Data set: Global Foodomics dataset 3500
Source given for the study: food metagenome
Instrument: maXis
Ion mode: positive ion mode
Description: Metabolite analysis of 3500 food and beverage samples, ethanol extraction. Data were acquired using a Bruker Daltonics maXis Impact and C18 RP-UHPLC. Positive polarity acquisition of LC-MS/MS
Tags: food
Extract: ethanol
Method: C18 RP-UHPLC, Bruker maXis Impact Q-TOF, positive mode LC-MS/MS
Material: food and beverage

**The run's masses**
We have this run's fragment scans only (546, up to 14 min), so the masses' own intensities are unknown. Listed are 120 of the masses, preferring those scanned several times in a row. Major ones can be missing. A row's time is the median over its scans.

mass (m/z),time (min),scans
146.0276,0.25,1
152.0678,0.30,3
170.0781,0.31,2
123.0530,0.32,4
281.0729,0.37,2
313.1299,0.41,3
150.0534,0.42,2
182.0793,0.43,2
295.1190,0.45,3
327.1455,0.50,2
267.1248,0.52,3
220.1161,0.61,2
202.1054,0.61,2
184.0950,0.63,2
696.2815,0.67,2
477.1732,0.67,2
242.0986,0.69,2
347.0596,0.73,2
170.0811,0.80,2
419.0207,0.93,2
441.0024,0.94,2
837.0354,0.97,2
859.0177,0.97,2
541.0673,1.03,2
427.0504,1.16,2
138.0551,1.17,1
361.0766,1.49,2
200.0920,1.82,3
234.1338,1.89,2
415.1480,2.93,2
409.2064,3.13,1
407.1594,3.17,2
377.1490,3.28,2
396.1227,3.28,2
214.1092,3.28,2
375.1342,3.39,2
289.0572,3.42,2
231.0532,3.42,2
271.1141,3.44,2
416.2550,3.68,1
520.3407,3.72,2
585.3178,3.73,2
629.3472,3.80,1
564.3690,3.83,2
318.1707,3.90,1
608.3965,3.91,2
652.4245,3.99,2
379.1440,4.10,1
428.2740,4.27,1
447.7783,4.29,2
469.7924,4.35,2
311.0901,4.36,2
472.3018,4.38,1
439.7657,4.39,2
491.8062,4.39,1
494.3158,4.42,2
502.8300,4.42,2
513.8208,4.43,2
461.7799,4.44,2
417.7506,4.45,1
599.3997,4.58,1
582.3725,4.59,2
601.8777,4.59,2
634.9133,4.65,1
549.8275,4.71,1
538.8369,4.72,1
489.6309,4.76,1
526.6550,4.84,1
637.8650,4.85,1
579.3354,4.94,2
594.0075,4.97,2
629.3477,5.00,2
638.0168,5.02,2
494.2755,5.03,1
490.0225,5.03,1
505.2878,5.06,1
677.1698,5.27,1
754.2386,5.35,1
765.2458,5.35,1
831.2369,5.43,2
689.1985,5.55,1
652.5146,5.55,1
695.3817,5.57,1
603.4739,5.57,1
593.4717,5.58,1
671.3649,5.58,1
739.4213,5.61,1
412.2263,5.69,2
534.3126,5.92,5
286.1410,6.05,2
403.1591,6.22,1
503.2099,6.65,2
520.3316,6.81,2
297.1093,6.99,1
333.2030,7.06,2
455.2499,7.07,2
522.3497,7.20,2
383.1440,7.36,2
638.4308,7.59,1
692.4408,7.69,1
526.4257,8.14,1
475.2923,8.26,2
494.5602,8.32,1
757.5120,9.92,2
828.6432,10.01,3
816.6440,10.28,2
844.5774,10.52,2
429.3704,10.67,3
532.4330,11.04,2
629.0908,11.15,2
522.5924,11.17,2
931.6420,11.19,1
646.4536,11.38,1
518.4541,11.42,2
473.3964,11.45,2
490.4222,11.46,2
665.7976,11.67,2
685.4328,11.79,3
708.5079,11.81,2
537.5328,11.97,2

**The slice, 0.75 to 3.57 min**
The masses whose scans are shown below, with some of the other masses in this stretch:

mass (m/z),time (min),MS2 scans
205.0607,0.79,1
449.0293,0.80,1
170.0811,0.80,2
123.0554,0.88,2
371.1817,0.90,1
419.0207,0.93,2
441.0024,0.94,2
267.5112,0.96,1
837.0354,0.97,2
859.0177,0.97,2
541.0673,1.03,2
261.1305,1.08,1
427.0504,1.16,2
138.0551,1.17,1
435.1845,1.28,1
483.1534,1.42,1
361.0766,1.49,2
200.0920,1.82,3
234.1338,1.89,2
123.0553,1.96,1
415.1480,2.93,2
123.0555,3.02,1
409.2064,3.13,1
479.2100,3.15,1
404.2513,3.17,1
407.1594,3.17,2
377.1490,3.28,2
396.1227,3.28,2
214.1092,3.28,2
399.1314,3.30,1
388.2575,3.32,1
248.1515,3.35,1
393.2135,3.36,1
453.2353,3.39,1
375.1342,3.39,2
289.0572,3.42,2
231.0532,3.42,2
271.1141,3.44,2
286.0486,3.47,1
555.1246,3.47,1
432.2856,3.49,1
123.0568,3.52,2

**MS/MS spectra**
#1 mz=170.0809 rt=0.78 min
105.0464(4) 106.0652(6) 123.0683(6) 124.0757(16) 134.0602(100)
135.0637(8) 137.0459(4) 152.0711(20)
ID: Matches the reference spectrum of pyridoxine. Formula C8H11NO3, ion [M+H]+, structure c1nc(C)c(O)c(CO)c1CO. (Organoheterocyclic compounds > Pyridines and derivatives).
Peaks: 106.0652 = C7H8N+ loss of CH2O2 + H2O; 134.0602 = C8H8NO+ loss of 2 H2O

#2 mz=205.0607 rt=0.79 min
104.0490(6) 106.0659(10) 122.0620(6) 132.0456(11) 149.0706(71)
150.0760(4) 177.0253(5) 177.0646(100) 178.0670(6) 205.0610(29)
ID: C10H9N2O3+; most likely C10H8N2O3 as [M+H]+. No structure assigned.
Peaks: 104.0490 = C7H6N+ loss of C3H3NO3; 149.0706 = C8H9N2O+ loss of C2O2; 177.0646 = C9H9N2O2+ loss of CO; 205.0610 = C10H9N2O3+ precursor

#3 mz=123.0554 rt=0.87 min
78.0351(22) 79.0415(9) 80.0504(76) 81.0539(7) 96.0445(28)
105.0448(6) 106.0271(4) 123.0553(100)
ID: Ion formula probably C6H7N2O+. This spectrum alone may not be enough to confirm it.

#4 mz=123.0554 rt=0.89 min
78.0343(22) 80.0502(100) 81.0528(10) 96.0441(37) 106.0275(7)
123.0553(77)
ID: Ion formula probably C6H7N2O+. This spectrum alone may not be enough to confirm it.

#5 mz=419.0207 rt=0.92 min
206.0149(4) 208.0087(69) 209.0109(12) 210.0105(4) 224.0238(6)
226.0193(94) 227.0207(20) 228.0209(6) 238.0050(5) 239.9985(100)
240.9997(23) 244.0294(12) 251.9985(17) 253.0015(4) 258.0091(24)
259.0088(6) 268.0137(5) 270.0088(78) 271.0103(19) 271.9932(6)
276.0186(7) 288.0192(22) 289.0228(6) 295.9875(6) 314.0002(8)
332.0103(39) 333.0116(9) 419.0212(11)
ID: Candidate ion formulas, none certain: C14H15N2O9S2+, score 0.19.

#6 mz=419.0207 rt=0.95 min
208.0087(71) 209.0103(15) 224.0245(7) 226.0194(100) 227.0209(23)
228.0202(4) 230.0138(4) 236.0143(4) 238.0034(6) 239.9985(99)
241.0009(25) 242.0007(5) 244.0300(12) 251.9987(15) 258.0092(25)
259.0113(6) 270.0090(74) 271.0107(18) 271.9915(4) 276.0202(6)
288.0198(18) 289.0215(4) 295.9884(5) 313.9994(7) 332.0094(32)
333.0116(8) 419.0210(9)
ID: Candidate ion formulas, none certain: C14H15N2O9S2+, score 0.20.

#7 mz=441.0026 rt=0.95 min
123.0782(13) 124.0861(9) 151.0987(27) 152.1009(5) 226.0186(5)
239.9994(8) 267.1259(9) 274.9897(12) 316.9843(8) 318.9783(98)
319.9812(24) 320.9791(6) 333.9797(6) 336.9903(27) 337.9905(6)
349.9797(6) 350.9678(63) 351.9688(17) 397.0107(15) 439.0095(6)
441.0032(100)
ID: Precursor loses CO2 to 397.0107.

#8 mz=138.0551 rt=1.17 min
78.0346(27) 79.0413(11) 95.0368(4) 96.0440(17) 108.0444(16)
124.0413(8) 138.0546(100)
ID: Composition C7H8NO2+; not identified further.
Peaks: 79.0413 = C5H5N+•; 95.0368 = C5H5NO+•; 96.0440 = C5H6NO+ loss of C2H2O; 108.0444 = C6H6NO+ loss of CH2O; 138.0546 = C7H8NO2+ precursor

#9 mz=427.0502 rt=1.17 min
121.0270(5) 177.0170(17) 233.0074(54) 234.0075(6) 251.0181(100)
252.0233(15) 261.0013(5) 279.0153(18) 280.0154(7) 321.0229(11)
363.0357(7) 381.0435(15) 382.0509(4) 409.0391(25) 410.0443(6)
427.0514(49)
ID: Precursor loses H2O to 409.0391, CH2O2 to 381.0435, C6H8O6 to 251.0181.

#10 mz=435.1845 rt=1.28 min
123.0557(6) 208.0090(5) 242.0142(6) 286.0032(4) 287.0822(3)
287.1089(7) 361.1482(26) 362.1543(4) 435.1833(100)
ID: Ion formula probably C17H32NaO11+. A better scan would help confirm this.
Peaks: 287.1089 = C11H20NaO7+ loss of C6H12O4; 361.1482 = C16H25O9+; 435.1833 = C17H32NaO11+ precursor

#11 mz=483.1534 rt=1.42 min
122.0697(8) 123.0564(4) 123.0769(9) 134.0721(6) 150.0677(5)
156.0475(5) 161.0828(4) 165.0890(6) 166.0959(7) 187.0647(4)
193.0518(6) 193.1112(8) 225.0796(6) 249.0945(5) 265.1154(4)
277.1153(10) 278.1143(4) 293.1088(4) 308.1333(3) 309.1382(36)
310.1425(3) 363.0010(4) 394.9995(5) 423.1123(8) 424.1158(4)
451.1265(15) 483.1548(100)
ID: Precursor loses CH4O to 451.1265. By mass alone: 166.0959 C8H12N3O+.

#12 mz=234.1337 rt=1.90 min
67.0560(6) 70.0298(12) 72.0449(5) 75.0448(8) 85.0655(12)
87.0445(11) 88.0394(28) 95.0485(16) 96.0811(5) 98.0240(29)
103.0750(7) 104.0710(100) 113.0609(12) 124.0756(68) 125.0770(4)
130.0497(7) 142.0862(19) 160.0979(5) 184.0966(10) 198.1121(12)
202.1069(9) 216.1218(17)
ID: Tentatively Methyl pantothenate, COC(=O)CCNC(=O)C(O)C(C)(C)CO (C10H19NO5, [M+H]+).
Peaks: 72.0449 = C3H6NO+ loss of C7H14O4; 87.0445 = C4H7O2+ loss of C6H13NO3; 88.0394 = C3H6NO2+ loss of C7H14O3; 95.0485 = C6H7O+; 96.0811 = C6H10N+ loss of C4H10O5; 98.0240 = C4H4NO2+; 103.0750 = C5H11O2+ loss of C5H9NO3; 104.0710 = C4H10NO2+ loss of C6H10O3; 130.0497 = C5H8NO3+ loss of C5H12O2; 142.0862 = C7H12NO2+ loss of C3H8O3; 184.0966 = C9H14NO3+; 198.1121 = C10H16NO3+ loss of 2 H2O; 202.1069 = C9H16NO4+ loss of CH4O; 216.1218 = C10H18NO4+ loss of H2O
Chance of each structure for C10H19NO5 [M+H]+: Methyl pantothenate, COC(=O)CCNC(=O)C(O)C(C)(C)CO, p=0.61; something else, p=0.39

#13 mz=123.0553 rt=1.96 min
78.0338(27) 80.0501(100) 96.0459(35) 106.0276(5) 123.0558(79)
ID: Ion formula probably C6H7N2O+. This spectrum alone may not be enough to confirm it.
Peaks: 78.0338 = C5H4N+ loss of CH3NO; 80.0501 = C5H6N+ loss of HNCO; 106.0276 = C6H4NO+ loss of NH3; 123.0558 = C6H7N2O+ precursor
Chance of each structure for C6H6N2O [M+H]+: Nicotinamide, NC(=O)c1cccnc1, p=0.20; Isonicotinamide, NC(=O)c1ccncc1, p=0.05; something else, p=0.75

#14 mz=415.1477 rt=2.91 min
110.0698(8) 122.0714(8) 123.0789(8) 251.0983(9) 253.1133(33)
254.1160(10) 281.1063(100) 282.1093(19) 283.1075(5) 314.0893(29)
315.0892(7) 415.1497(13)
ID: Ion formula probably C19H24N2NaO7+. Another ion of the same compound would help confirm this.

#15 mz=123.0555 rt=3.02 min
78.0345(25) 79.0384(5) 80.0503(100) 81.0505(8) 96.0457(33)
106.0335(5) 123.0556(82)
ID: Ion formula probably C6H7N2O+. This spectrum alone may not be enough to confirm it.

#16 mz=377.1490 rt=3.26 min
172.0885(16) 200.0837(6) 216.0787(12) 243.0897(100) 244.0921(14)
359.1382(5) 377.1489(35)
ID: Candidate ion formulas, none certain: C14H25N4O6S+, score 0.25.

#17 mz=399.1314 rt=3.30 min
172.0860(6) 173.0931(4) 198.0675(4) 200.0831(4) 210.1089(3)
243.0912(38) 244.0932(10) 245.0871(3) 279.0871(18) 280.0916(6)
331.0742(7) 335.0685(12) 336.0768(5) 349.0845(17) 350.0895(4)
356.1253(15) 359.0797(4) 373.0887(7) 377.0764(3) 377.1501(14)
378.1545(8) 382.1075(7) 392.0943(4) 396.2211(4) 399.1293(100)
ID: Precursor loses HNCO to 356.1253. Candidate ion formulas, none certain: C16H23N4O6S+, score 0.15.

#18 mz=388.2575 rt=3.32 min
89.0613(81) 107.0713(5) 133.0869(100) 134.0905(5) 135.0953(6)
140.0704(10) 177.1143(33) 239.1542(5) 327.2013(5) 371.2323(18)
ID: Composition C16H38NO9+; not identified further.

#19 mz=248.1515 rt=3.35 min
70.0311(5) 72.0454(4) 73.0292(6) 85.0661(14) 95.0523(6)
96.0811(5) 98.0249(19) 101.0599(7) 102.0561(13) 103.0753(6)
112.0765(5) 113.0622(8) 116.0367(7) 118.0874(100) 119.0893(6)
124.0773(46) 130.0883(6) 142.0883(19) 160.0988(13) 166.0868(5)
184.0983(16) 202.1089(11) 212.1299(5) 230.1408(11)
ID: Precursor loses H2O to 230.1408, C2H6O to 202.1089. By mass alone: 96.0811 C6H10N+.

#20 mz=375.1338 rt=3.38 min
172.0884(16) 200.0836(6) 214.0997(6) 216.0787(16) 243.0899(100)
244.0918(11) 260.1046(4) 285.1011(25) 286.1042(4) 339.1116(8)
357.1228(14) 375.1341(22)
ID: Precursor loses H2O to 357.1228, C5H8O4 to 243.0899. Candidate ion formulas, none certain: C14H23N4O6S+, score 0.14.

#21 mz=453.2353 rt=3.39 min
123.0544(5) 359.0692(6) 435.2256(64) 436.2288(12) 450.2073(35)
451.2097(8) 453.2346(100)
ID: Not annotated.

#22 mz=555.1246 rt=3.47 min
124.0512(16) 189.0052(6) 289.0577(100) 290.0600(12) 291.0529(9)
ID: Candidate ion formulas, none certain: C26H23N2O12+, score 0.14.

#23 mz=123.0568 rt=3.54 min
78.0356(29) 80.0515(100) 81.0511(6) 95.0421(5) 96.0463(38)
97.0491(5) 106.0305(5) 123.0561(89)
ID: Precursor loses HCN to 96.0463, HNCO to 80.0515, CH3NO to 78.0356.

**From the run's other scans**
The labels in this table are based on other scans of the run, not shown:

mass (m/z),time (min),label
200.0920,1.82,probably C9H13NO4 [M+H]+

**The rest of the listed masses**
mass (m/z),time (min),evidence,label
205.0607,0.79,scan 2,probably C10H8N2O3 [M+H]+
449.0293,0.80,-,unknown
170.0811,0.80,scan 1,"putatively pyridoxine, C8H11NO3 [M+H]+"
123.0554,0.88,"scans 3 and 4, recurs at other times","tentatively C6H7N2O+ (perhaps background, or a peak's tail)"
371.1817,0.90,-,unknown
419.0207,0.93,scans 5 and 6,unknown
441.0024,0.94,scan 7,unknown
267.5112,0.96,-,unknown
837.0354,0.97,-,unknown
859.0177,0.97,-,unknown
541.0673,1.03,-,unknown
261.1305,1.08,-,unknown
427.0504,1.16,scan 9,unknown
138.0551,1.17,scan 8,C7H8NO2+
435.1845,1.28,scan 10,tentatively C17H32NaO11+
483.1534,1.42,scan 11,unknown
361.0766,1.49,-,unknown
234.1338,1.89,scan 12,"tentatively Methyl pantothenate, C10H19NO5 [M+H]+"
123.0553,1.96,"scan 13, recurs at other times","tentatively C6H7N2O+ (perhaps background, or a peak's tail)"
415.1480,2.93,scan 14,tentatively C19H24N2NaO7+
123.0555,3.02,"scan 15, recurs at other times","tentatively C6H7N2O+ (perhaps background, or a peak's tail)"
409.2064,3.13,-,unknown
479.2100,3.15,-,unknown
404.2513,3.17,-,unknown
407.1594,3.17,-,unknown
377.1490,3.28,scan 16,unknown
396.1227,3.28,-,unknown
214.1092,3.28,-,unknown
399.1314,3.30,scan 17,unknown
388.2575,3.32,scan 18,probably C16H38NO9+
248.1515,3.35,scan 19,unknown
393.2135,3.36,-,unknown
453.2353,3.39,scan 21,unknown
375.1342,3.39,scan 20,unknown
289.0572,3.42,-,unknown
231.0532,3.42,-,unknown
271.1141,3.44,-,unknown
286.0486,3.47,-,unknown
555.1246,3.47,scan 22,unknown
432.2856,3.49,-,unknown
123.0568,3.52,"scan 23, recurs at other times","unknown (perhaps background, or a peak's tail)"